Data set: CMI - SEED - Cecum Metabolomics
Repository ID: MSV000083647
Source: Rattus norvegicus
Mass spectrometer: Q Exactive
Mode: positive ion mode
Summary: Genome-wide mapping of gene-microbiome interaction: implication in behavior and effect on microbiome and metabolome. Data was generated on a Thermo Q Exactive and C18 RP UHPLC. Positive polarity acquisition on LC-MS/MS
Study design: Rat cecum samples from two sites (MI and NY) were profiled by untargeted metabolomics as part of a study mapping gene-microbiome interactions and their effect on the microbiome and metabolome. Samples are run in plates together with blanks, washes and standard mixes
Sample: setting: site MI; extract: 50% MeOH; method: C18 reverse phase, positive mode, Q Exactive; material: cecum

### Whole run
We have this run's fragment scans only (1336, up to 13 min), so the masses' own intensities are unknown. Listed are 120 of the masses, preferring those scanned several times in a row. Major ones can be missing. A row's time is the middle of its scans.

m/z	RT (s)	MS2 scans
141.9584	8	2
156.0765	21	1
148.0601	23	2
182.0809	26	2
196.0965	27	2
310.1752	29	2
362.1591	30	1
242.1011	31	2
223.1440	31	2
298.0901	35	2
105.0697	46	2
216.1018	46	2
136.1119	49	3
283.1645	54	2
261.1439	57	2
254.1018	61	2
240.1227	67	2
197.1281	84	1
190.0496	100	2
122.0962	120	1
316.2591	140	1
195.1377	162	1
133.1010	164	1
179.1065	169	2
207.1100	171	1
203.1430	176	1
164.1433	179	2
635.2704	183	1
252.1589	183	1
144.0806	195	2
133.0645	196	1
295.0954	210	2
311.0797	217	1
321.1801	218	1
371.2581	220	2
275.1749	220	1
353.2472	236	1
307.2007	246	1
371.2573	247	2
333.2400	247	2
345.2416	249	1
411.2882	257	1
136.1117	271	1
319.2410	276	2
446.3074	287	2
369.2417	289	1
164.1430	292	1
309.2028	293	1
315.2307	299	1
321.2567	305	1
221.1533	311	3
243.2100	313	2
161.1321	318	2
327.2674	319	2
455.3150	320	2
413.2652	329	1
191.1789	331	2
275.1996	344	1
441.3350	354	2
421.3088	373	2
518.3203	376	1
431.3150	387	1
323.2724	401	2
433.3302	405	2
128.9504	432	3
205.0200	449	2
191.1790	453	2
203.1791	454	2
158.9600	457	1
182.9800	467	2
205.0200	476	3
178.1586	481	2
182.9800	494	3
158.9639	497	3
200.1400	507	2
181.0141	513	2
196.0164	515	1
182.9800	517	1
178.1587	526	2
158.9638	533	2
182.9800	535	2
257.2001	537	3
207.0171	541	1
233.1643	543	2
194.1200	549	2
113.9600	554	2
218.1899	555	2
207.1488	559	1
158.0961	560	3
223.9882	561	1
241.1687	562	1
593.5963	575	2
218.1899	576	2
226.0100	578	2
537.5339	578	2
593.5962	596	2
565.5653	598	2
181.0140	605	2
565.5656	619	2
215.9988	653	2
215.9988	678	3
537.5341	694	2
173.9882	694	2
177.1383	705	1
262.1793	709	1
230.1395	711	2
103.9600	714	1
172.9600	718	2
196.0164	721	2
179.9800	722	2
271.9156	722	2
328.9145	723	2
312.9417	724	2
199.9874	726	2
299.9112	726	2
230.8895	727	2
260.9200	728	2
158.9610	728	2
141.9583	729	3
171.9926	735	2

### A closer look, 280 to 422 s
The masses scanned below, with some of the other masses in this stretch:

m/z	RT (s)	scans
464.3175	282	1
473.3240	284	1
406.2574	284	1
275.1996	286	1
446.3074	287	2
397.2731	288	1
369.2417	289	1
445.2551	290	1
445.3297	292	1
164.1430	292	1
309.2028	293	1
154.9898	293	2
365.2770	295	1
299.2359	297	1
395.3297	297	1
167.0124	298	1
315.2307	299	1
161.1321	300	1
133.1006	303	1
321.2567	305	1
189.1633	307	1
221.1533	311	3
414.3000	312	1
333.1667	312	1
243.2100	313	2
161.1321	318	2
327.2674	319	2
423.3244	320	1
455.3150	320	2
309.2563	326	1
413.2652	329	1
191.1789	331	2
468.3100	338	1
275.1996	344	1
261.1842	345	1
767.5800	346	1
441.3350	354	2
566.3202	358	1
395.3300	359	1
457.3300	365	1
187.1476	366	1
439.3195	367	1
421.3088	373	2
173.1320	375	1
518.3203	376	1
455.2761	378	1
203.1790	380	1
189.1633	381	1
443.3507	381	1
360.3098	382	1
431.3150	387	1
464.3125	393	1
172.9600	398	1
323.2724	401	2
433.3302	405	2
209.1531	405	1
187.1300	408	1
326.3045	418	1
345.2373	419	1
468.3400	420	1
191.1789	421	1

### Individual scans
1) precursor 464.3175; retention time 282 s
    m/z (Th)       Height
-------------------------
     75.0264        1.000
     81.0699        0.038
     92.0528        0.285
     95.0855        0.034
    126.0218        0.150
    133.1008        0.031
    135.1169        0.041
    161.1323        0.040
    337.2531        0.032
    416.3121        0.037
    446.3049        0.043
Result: Ion formula probably C27H46NO3S+.
Annotated peaks:
  75.0264: C3H7S+
  92.0528: C3H10NS+
  126.0218: C2H8NO3S+
  135.1169: C10H15+

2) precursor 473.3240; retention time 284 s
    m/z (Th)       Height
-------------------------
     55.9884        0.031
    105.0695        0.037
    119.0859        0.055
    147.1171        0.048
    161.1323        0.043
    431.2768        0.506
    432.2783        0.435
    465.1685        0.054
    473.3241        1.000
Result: Ion formula probably C27H46NaO5+.
Annotated peaks:
  105.0695: C8H9+
  119.0859: C9H11+
  147.1171: C11H15+
  161.1323: C12H17+
  431.2768: C24H40NaO5+
  473.3241: C27H46NaO5+ (precursor)

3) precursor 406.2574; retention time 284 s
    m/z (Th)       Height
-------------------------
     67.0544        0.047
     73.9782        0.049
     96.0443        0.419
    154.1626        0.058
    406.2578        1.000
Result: Composition C23H36NO5+; not identified further. This scan alone may not settle the call.
Annotated peaks:
  67.0544: C5H7+
  96.0443: C5H6NO+
  406.2578: C23H36NO5+ (precursor)

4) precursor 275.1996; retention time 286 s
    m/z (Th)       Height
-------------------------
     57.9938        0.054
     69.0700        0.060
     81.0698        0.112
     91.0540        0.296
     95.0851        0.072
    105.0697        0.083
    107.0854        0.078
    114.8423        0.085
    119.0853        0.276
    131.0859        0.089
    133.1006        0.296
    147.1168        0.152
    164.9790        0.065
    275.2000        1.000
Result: Composition C18H27O2+; not identified further. This scan alone may not settle the call.
Structure candidates for C18H28O3 [M+H-H2O]+, most likely first:
  0.20 FA 18:4+1O, CCC=CCC1C(=O)C=CC1CCCCCCCC(=O)O
  0.80 none of these
Annotated peaks:
  69.0700: C5H9+
  81.0698: C6H9+
  91.0540: C7H7+
  95.0851: C7H11+
  105.0697: C8H9+
  107.0854: C8H11+
  119.0853: C9H11+
  131.0859: C10H11+
  133.1006: C10H13+
  147.1168: C11H15+
  275.2000: C18H27O2+ (precursor)

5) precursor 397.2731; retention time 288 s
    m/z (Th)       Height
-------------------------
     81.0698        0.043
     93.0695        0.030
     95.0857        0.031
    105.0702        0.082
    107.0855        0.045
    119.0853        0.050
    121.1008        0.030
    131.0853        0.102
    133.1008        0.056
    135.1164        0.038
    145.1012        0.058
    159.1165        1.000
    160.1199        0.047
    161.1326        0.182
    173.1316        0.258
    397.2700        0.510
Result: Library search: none. Tentative formulas, best first: C26H37O3+ 0.87. If C26H37O3+: peaks explained: 173.1316 C13H17+, 161.1326 C12H17+, 159.1165 C12H15+, 145.1012 C11H13+, 133.1008 C10H13+, 131.0853 C10H11+, 119.0853 C9H11+, 107.0855 C8H11+, 105.0702 C8H9+, 81.0698 C6H9+.

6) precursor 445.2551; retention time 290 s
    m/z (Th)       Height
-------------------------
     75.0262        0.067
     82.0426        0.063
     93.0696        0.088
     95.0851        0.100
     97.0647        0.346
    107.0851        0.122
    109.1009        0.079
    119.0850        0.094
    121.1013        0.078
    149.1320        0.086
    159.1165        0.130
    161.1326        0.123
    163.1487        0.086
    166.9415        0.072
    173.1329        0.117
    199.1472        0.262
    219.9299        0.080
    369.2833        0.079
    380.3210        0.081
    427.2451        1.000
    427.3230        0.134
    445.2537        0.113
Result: C24H38NaO6+; most likely C24H38O6 as [M+Na]+. No structure assigned. Likely class: Steroids and steroid derivatives.
Annotated peaks:
  93.0696: C7H9+
  95.0851: C7H11+
  97.0647: C6H9O+
  107.0851: C8H11+
  109.1009: C8H13+
  119.0850: C9H11+
  121.1013: C9H13+
  149.1320: C11H17+
  159.1165: C12H15+
  161.1326: C12H17+
  163.1487: C12H19+
  173.1329: C13H17+
  199.1472: C15H19+
  427.2451: C24H36NaO5+
  445.2537: C24H38NaO6+ (precursor)

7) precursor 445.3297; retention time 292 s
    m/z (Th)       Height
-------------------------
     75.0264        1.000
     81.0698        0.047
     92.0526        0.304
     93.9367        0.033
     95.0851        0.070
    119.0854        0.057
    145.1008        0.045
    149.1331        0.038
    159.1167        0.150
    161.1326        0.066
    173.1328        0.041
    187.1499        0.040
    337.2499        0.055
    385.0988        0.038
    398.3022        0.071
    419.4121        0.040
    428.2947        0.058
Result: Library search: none. No formula scored well. Low-mass fragments fit 161.1326 C12H17+, 159.1167 C12H15+, 119.0854 C9H11+, 95.0851 C7H11+.

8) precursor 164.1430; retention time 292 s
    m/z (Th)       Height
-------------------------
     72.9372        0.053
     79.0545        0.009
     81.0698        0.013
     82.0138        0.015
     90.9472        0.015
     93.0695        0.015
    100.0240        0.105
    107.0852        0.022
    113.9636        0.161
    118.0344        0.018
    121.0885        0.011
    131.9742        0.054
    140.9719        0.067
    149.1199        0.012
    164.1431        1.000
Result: Likely inorganic or metal-containing ion. This scan alone may not settle the call.

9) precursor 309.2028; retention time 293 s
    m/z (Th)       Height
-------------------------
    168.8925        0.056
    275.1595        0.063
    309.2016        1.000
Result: Ion formula probably C16H30NaO4+. This scan alone may not settle the call.

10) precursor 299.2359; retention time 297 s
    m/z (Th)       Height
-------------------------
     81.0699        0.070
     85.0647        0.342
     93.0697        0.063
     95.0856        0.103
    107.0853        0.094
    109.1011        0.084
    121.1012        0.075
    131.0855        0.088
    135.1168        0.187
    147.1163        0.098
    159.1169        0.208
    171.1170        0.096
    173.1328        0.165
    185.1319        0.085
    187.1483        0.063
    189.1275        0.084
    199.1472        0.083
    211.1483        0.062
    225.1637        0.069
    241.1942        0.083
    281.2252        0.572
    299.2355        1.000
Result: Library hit: pregnenolone; C21H32O2; [M+H-H2O]+; C1=C2CC(O)CCC2(C)C2CCC3(C)C(C(C)=O)CCC3C2C1. Class: Lipids and lipid-like molecules / Steroids and steroid derivatives.
Annotated peaks:
  81.0699: C6H9+
  85.0647: C5H9O+
  93.0697: C7H9+
  95.0856: C7H11+
  107.0853: C8H11+
  109.1011: C8H13+
  121.1012: C9H13+
  131.0855: C10H11+
  135.1168: C10H15+
  147.1163: C11H15+
  159.1169: C12H15+
  171.1170: C13H15+
  173.1328: C13H17+
  185.1319: C14H17+
  187.1483: C14H19+
  189.1275: C13H17O+
  199.1472: C15H19+
  211.1483: C16H19+
  225.1637: C17H21+
  241.1942: C18H25+
  281.2252: C21H29+
  299.2355: C21H31O+ (precursor)

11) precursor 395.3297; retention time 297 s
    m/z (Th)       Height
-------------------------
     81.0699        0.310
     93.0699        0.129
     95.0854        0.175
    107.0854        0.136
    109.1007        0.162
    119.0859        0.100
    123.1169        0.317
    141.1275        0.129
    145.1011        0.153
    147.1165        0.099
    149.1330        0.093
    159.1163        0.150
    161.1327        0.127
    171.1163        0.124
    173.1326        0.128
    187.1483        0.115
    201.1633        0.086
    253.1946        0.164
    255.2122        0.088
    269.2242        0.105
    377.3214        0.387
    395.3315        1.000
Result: Composition C28H43O+; not identified further. Likely class: Steroids and steroid derivatives.
Annotated peaks:
  81.0699: C6H9+
  93.0699: C7H9+
  95.0854: C7H11+
  107.0854: C8H11+
  109.1007: C8H13+
  119.0859: C9H11+
  123.1169: C9H15+
  141.1275: C9H17O+
  145.1011: C11H13+
  147.1165: C11H15+
  149.1330: C11H17+
  159.1163: C12H15+
  161.1327: C12H17+
  171.1163: C13H15+
  173.1326: C13H17+
  187.1483: C14H19+
  201.1633: C15H21+
  253.1946: C19H25+
  395.3315: C28H43O+ (precursor)

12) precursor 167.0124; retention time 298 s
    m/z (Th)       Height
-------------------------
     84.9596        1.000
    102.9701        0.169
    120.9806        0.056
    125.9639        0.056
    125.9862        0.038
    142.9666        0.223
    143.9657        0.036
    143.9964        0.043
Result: Likely inorganic or metal-containing ion.

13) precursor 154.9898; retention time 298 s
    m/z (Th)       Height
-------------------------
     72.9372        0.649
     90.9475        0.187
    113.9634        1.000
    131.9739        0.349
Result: Likely inorganic or metal-containing ion.

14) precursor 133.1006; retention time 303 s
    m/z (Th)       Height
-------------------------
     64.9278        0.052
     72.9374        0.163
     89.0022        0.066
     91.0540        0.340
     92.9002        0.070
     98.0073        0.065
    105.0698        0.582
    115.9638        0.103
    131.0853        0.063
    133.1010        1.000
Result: Composition C10H13+; not identified further. This scan alone may not settle the call.
Annotated peaks:
  91.0540: C7H7+
  105.0698: C8H9+
  133.1010: C10H13+ (precursor)

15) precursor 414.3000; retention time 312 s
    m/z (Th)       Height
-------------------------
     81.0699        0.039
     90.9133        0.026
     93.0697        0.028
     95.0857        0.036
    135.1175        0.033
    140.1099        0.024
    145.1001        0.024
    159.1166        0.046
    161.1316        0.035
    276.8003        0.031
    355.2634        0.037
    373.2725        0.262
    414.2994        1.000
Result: Composition C26H40NO3+; not identified further.
Annotated peaks:
  81.0699: C6H9+
  93.0697: C7H9+
  95.0857: C7H11+
  135.1175: C10H15+
  145.1001: C11H13+
  159.1166: C12H15+
  161.1316: C12H17+
  355.2634: C24H35O2+
  373.2725: C24H37O3+
  414.2994: C26H40NO3+ (precursor)

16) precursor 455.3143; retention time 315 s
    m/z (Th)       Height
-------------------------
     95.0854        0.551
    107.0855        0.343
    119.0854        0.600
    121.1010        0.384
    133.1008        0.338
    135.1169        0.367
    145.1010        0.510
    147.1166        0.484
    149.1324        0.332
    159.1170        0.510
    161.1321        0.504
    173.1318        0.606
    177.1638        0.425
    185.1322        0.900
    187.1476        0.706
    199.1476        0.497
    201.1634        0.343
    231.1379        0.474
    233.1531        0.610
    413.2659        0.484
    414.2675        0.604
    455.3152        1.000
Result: Level 3: related to the [M+H-H2O]+ ion of Asiatic Acid, CC1CCC2(C(=O)O)CCC3(C)C(=CCC4C5(C)CC(O)C(O)C(C)(CO)C5CCC43C)C2C1C, with -CH4 (-16.0313 Da). (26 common, 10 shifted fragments) Ion formula C29H43O4+. The formula is firmer than the structure.
Annotated peaks:
  95.0854: C7H11+
  107.0855: C8H11+
  119.0854: C9H11+
  121.1010: C9H13+
  133.1008: C10H13+
  135.1169: C10H15+
  145.1010: C11H13+
  147.1166: C11H15+
  149.1324: C11H17+
  159.1170: C12H15+
  161.1321: C12H17+
  173.1318: C13H17+
  177.1638: C13H21+
  185.1322: C14H17+
  187.1476: C14H19+
  199.1476: C15H19+
  201.1634: C15H21+
  231.1379: C15H19O2+
  455.3152: C29H43O4+ (precursor)

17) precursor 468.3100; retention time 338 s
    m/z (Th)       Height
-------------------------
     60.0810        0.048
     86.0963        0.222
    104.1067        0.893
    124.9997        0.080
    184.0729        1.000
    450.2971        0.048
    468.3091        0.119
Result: Composition C22H47NO7P+; not identified further. Likely class: Glycerophospholipids.
Annotated peaks:
  60.0810: C3H10N+
  86.0963: C5H12N+
  104.1067: C5H14NO+
  124.9997: C2H6O4P+
  184.0729: C5H15NO4P+
  450.2971: C22H45NO6P+
  468.3091: C22H47NO7P+ (precursor)

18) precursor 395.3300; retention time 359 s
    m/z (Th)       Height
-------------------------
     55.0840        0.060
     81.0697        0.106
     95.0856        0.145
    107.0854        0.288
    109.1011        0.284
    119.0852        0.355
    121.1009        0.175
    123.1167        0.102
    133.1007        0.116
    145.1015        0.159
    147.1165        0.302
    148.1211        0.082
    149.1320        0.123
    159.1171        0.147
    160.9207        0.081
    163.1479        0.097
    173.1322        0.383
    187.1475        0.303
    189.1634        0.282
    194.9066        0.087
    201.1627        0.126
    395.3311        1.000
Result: Composition C28H43O+; not identified further.
Annotated peaks:
  81.0697: C6H9+
  95.0856: C7H11+
  107.0854: C8H11+
  109.1011: C8H13+
  119.0852: C9H11+
  121.1009: C9H13+
  123.1167: C9H15+
  133.1007: C10H13+
  145.1015: C11H13+
  147.1165: C11H15+
  149.1320: C11H17+
  159.1171: C12H15+
  163.1479: C12H19+
  173.1322: C13H17+
  187.1475: C14H19+
  189.1634: C14H21+
  201.1627: C15H21+
  395.3311: C28H43O+ (precursor)

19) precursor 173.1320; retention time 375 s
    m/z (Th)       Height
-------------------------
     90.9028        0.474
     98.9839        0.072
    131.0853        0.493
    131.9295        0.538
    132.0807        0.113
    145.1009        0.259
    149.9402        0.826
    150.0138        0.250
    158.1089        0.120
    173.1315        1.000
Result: Ion formula probably C13H17+.

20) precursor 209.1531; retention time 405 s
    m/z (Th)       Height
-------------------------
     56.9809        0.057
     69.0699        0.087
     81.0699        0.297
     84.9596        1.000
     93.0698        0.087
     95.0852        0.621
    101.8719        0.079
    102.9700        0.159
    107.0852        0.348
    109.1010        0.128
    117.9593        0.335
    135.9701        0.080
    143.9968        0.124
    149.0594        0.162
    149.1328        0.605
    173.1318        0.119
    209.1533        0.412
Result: Composition C13H21O2+; not identified further.
Annotated peaks:
  69.0699: C5H9+
  81.0699: C6H9+
  93.0698: C7H9+
  95.0852: C7H11+
  107.0852: C8H11+
  109.1010: C8H13+
  149.1328: C11H17+
  173.1318: C13H17+
  209.1533: C13H21O2+ (precursor)

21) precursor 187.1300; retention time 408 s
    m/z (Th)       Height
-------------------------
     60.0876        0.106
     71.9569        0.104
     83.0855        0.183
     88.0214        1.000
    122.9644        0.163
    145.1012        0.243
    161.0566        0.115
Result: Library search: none. No formula scored well.

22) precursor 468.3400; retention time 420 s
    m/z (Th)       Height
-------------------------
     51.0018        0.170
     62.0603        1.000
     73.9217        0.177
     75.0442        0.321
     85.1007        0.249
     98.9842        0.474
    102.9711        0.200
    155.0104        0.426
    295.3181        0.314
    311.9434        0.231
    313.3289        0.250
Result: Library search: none. No formula scored well. Low-mass fragments fit 85.1007 C6H13+, 75.0442 C3H7O2+, 62.0603 C2H8NO+.

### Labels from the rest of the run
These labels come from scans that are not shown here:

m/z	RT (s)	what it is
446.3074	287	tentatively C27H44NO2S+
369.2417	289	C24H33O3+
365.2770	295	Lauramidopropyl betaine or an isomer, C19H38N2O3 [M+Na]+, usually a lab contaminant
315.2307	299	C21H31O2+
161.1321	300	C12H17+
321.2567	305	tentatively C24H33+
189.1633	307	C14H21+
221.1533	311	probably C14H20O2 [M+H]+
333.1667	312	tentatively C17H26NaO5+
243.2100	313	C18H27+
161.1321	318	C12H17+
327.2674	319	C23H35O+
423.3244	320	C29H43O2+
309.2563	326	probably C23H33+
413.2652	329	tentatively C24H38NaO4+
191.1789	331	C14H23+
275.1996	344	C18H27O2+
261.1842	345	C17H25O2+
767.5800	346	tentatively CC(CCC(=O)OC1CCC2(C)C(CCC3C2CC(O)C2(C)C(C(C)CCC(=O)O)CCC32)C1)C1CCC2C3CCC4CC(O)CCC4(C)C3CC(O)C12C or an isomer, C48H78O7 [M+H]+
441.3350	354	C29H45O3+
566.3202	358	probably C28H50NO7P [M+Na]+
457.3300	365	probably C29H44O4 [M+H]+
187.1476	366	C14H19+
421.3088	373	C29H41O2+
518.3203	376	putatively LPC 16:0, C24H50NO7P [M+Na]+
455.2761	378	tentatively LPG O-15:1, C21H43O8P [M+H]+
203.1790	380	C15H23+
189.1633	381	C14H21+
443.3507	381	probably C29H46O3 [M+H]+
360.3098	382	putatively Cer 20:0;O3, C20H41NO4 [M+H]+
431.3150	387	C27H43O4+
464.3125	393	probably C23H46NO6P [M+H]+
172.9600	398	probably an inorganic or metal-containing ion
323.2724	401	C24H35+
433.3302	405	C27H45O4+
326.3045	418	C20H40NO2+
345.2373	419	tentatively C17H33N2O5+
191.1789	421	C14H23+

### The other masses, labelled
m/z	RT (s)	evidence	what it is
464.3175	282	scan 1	tentatively C27H46NO3S+
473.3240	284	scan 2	tentatively C27H46NaO5+
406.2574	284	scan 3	probably C23H36NO5+
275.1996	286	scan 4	probably C18H27O2+
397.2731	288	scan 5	not assigned
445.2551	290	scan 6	probably C24H38O6 [M+Na]+
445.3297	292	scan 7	not assigned
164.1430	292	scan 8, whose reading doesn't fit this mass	not assigned
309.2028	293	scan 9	tentatively C16H30NaO4+
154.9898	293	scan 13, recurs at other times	probably an inorganic or metal-containing ion (perhaps background, or a peak's tail)
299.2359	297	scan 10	putatively pregnenolone, C21H32O2 [M+H-H2O]+
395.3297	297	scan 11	C28H43O+
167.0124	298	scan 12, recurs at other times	probably an inorganic or metal-containing ion (perhaps background, or a peak's tail)
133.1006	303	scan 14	probably C10H13+
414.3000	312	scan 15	C26H40NO3+
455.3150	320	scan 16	C29H43O4+
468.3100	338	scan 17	C22H47NO7P+
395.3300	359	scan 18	C28H43O+
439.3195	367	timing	probably [M+H-H2O]+ of the molecule that gives 457.3300 (C29H44O4)
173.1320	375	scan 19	tentatively C13H17+
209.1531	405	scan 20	C13H21O2+
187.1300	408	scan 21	not assigned
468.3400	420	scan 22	not assigned

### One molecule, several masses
- At 365 s, 2 masses probably come from one molecule, C29H44O4: 457.3300 [M+H]+ and 439.3195 [M+H-H2O]+.